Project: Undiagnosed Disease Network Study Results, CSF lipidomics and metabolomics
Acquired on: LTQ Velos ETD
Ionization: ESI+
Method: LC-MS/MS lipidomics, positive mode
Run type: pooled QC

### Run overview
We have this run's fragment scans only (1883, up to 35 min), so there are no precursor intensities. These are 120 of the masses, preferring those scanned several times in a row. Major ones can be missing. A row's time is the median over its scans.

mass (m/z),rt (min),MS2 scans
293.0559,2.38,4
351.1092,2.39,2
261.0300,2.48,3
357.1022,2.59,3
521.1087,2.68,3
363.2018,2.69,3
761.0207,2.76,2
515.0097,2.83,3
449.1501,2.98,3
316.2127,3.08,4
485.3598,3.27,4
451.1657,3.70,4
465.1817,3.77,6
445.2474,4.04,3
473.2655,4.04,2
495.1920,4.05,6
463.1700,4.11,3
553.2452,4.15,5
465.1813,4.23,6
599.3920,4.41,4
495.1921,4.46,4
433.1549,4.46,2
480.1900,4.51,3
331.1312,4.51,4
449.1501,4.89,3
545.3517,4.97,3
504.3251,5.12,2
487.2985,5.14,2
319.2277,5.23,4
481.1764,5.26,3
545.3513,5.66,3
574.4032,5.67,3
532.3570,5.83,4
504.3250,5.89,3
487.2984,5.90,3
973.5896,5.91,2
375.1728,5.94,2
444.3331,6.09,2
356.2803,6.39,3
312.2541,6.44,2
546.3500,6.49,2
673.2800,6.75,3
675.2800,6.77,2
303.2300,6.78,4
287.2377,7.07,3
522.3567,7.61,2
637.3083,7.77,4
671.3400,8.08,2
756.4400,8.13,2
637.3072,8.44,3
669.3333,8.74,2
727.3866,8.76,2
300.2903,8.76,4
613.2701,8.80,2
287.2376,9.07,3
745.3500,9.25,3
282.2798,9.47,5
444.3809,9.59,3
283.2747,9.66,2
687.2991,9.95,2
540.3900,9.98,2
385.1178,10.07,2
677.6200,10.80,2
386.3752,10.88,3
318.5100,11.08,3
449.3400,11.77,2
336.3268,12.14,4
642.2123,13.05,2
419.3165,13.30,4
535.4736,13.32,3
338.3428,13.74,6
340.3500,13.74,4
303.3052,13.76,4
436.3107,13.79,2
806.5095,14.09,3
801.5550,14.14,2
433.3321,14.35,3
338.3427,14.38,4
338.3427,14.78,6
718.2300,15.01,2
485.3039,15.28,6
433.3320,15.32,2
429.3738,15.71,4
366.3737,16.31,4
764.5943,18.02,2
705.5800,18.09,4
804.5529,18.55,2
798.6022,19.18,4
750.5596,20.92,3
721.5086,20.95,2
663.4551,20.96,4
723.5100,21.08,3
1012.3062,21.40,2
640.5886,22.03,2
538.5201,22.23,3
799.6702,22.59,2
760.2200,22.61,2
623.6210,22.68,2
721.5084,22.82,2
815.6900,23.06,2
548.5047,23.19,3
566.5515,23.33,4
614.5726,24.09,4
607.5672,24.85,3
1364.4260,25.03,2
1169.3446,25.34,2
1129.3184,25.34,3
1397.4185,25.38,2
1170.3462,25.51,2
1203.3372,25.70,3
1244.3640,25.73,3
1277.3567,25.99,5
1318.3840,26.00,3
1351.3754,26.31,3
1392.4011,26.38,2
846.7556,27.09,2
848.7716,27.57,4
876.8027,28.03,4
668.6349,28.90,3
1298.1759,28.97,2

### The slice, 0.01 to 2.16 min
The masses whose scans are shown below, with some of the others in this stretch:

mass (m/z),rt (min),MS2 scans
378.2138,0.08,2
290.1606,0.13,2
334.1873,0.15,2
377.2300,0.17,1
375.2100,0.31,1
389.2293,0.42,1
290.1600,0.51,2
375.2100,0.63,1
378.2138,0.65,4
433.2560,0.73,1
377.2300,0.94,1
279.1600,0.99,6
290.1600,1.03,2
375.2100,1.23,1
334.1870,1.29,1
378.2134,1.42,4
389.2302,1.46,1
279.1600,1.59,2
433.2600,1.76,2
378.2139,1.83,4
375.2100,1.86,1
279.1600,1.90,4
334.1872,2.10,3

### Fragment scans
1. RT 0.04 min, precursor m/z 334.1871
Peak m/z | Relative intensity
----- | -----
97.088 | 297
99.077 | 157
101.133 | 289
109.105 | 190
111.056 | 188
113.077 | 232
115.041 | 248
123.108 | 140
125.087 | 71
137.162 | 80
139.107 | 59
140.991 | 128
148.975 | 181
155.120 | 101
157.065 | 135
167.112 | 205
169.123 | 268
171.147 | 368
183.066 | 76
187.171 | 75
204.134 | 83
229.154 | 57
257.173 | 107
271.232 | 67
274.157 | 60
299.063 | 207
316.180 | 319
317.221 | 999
Fragments with one fitting formula: 169.123 C10H17O2+, 111.056 C5H7N2O+, 101.133 C7H17+.

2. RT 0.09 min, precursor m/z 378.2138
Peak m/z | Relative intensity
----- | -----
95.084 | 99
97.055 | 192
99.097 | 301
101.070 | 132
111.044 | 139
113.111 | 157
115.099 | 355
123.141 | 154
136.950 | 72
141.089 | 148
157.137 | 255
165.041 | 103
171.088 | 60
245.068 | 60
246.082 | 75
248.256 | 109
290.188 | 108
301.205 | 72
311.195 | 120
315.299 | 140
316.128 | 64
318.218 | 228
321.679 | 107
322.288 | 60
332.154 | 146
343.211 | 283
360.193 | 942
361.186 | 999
Fragments with one fitting formula: 171.088 C6H11N4O2+, 165.041 C6H5N4O2+.

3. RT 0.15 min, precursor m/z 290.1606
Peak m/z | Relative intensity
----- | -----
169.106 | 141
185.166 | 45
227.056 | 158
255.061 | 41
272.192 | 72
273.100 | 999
Composition C13H24NO6+; not identified further. A better scan would help confirm this. Much of the strong signal is not assigned to this ion.

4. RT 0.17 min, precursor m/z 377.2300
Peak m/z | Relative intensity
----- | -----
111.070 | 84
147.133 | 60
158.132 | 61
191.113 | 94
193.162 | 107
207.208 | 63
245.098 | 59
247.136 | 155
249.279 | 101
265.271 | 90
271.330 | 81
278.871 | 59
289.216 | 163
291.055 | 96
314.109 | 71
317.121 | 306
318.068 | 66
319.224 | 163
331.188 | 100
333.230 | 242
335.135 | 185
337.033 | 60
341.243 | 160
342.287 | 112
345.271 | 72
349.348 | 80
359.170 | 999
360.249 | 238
Ion formula probably C20H34NaO5+. A better scan would help confirm this.

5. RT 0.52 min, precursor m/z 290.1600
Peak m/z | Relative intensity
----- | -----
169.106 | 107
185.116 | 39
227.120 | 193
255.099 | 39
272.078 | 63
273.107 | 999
Composition C13H24NO6+; not identified further. A better scan would help confirm this. Much of the strong signal is not assigned to this ion.

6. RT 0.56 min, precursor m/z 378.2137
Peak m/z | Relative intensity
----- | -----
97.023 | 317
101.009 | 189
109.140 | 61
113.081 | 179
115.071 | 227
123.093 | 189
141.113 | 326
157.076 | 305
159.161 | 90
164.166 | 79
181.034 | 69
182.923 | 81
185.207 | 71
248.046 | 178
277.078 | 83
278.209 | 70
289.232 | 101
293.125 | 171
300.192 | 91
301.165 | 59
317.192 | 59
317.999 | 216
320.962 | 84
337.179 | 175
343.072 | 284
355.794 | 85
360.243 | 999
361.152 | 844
Ion formula probably C17H32NO8+. A better scan would help confirm this. Much of the strong signal is not assigned to this ion.

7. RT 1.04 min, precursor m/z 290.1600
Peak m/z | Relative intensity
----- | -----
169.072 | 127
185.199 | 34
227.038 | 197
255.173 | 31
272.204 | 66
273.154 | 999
Composition C13H24NO6+; not identified further. A better scan would help confirm this.

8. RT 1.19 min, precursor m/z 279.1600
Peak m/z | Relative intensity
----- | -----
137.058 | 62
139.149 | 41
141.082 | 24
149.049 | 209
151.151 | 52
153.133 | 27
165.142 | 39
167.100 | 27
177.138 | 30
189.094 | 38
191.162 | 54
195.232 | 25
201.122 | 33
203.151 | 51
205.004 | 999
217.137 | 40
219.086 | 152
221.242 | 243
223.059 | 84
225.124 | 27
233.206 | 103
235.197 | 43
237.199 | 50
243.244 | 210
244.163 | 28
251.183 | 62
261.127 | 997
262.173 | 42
Ion formula probably C16H23O4+. A better scan would help confirm this. Much of the strong signal is not assigned to this ion.

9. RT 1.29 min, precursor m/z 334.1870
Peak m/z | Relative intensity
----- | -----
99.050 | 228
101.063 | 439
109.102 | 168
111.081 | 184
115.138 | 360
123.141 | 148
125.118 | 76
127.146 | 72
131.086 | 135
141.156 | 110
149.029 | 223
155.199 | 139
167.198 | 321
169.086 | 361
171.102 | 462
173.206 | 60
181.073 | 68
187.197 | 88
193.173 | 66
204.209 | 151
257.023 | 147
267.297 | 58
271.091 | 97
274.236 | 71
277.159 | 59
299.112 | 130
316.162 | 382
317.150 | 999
Fragments with one fitting formula: 171.102 C9H15O3+, 131.086 C10H11+, 111.081 C7H11O+, 109.102 C8H13+.

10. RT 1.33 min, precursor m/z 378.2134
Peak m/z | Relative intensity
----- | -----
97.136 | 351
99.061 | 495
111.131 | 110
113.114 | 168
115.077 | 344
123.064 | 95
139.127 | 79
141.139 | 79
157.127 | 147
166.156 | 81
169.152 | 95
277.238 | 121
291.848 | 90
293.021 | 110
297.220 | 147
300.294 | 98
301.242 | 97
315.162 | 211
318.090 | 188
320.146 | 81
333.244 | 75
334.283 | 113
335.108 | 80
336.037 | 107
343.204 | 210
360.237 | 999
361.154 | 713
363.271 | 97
Ion formula probably C17H32NO8+. A better scan would help confirm this.

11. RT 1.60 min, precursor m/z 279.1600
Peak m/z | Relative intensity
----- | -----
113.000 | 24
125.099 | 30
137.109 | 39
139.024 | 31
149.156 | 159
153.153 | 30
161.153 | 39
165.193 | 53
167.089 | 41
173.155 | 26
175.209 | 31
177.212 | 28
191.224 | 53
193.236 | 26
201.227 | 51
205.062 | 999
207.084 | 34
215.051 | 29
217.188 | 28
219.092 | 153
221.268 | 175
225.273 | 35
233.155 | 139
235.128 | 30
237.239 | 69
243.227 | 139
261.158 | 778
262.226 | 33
Composition C16H23O4+; not identified further. A better scan would help confirm this. Much of the strong signal is not assigned to this ion.

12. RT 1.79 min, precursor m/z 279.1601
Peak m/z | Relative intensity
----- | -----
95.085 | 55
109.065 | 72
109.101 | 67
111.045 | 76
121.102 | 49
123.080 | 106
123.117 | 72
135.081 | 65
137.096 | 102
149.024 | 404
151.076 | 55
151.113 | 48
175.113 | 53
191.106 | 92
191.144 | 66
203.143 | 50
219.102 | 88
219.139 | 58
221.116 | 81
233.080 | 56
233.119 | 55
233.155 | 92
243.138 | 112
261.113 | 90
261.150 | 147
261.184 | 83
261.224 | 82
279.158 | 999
Likely formula C16H22O4 ([M+H]+, ion C16H23O4+).
Annotated peaks: m/z 95.085 C7H11+; m/z 109.065 C7H9O+; m/z 109.101 C8H13+; m/z 111.045 C6H7O2+; m/z 121.102 C9H13+; m/z 123.080 C8H11O+; m/z 123.117 C9H15+; m/z 135.081 C9H11O+; m/z 137.096 C9H13O+; m/z 149.024 C8H5O3+; m/z 151.076 C9H11O2+; m/z 151.113 C10H15O+; m/z 175.113 C12H15O+; m/z 191.144 C13H19O+ (C3H4O3 lost); m/z 203.143 C14H19O+ (C2H4O3 lost); m/z 219.102 C13H15O3+ (C3H8O lost); m/z 219.139 C14H19O2+ (C2H4O2 lost); m/z 233.119 C14H17O3+ (C2H6O lost); m/z 233.155 C15H21O2+ (CH2O2 lost); m/z 243.138 C16H19O2+ (2 H2O lost); m/z 279.158 C16H23O4+ (precursor)
Ranked candidates for C16H22O4 [M+H]+: Dibutyl phthalate, CCCCOC(=O)c1ccccc1C(=O)OCCCC, p=0.14; Octyl hydrogen phthalate, CCCCCCCCOC(=O)c1ccccc1C(=O)O, p=0.04; other, p=0.82

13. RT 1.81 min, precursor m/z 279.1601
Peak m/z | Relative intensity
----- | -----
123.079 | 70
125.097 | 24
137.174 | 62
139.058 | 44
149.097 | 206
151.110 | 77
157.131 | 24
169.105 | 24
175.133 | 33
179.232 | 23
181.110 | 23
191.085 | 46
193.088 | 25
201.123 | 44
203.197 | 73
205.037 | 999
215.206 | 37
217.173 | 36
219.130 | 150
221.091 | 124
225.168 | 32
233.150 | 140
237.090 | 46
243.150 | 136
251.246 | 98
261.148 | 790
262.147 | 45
Composition C16H23O4+; not identified further. A better scan would help confirm this.

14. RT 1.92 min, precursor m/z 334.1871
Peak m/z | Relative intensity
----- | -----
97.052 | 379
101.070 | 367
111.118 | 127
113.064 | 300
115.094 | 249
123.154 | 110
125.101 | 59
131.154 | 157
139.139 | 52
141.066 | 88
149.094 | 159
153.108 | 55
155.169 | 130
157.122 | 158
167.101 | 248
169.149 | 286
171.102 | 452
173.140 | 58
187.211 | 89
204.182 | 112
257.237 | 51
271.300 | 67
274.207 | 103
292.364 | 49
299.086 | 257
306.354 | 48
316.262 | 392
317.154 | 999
Ion formula probably C15H28NO7+. A better scan would help confirm this. Much of the strong signal is not assigned to this ion.

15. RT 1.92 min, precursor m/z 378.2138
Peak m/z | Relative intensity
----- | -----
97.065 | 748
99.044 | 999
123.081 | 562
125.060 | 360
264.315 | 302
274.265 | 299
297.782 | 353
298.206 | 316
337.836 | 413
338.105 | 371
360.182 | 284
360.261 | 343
Ion formula probably C17H32NO8+. A better scan would help confirm this.

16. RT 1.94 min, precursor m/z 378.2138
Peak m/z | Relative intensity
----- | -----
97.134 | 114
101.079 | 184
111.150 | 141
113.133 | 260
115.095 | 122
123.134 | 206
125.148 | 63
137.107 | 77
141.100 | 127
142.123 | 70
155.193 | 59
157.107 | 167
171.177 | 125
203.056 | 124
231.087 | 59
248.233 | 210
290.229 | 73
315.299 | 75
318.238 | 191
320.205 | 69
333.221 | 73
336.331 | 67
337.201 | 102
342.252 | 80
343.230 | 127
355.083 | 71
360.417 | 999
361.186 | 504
Ion formula probably C17H32NO8+. A better scan would help confirm this.

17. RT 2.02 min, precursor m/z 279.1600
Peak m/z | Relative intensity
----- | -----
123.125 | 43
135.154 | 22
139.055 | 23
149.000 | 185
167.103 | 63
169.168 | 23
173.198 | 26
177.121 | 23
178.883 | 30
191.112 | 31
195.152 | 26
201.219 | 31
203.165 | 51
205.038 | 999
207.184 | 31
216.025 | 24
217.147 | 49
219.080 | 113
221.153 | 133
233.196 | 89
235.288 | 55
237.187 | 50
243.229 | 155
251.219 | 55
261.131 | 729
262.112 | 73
Composition C16H23O4+; not identified further. A better scan would help confirm this. Much of the strong signal is not assigned to this ion.

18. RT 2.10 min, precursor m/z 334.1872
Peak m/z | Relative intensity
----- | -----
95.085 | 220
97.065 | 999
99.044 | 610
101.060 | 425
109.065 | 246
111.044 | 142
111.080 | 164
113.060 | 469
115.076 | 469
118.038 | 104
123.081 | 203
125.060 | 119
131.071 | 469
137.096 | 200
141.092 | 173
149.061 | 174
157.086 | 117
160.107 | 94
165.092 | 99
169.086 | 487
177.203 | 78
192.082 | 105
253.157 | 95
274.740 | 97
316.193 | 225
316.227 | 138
Likely formula C15H24O7 ([M+NH4]+, ion C15H28NO7+). A better scan would help confirm this.
Annotated peaks: m/z 95.085 C7H11+; m/z 97.065 C6H9O+; m/z 99.044 C5H7O2+; m/z 101.060 C5H9O2+; m/z 109.065 C7H9O+; m/z 111.044 C6H7O2+; m/z 111.080 C7H11O+; m/z 113.060 C6H9O2+; m/z 115.076 C6H11O2+; m/z 123.081 C8H11O+; m/z 125.060 C7H9O2+; m/z 131.071 C6H11O3+; m/z 137.096 C9H13O+; m/z 141.092 C8H13O2+; m/z 149.061 C9H9O2+; m/z 157.086 C8H13O3+; m/z 165.092 C10H13O2+; m/z 169.086 C9H13O3+

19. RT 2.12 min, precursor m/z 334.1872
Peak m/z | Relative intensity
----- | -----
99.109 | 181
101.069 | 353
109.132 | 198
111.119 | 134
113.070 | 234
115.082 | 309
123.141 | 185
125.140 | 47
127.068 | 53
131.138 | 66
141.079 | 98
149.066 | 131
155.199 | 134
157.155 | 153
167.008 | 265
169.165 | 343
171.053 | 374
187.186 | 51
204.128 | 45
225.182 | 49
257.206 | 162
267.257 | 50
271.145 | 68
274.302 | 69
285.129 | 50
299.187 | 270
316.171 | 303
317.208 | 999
Ion formula probably C15H28NO7+. A better scan would help confirm this. Much of the strong signal is not assigned to this ion.

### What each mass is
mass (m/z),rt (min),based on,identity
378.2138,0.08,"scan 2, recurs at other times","not assigned (perhaps background, or a peak's tail)"
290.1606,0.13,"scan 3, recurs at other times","probably C13H24NO6+ (the spectrum may be mixed) (perhaps background, or a peak's tail)"
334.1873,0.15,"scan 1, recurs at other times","not assigned (perhaps background, or a peak's tail)"
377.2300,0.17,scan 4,tentatively C20H34NaO5+
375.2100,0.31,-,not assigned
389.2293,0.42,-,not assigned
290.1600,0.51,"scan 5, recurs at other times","probably C13H24NO6+ (the spectrum may be mixed) (perhaps background, or a peak's tail)"
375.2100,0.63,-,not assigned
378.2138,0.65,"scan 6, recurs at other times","tentatively C17H32NO8+ (the spectrum may be mixed) (perhaps background, or a peak's tail)"
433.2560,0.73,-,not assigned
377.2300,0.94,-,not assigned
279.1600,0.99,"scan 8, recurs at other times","tentatively C16H23O4+ (the spectrum may be mixed) (perhaps background, or a peak's tail)"
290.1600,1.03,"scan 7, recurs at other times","probably C13H24NO6+ (perhaps background, or a peak's tail)"
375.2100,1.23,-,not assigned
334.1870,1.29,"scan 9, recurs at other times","not assigned (perhaps background, or a peak's tail)"
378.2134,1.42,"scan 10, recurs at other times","tentatively C17H32NO8+ (perhaps background, or a peak's tail)"
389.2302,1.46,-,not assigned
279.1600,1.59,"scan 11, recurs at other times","probably C16H23O4+ (the spectrum may be mixed) (perhaps background, or a peak's tail)"
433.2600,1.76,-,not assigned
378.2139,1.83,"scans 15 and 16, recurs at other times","tentatively C17H32NO8+ (perhaps background, or a peak's tail)"
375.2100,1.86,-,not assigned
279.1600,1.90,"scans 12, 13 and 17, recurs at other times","probably C16H22O4 [M+H]+ (perhaps background, or a peak's tail)"
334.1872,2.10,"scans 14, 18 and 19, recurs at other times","probably C15H24O7 [M+NH4]+ (perhaps background, or a peak's tail)"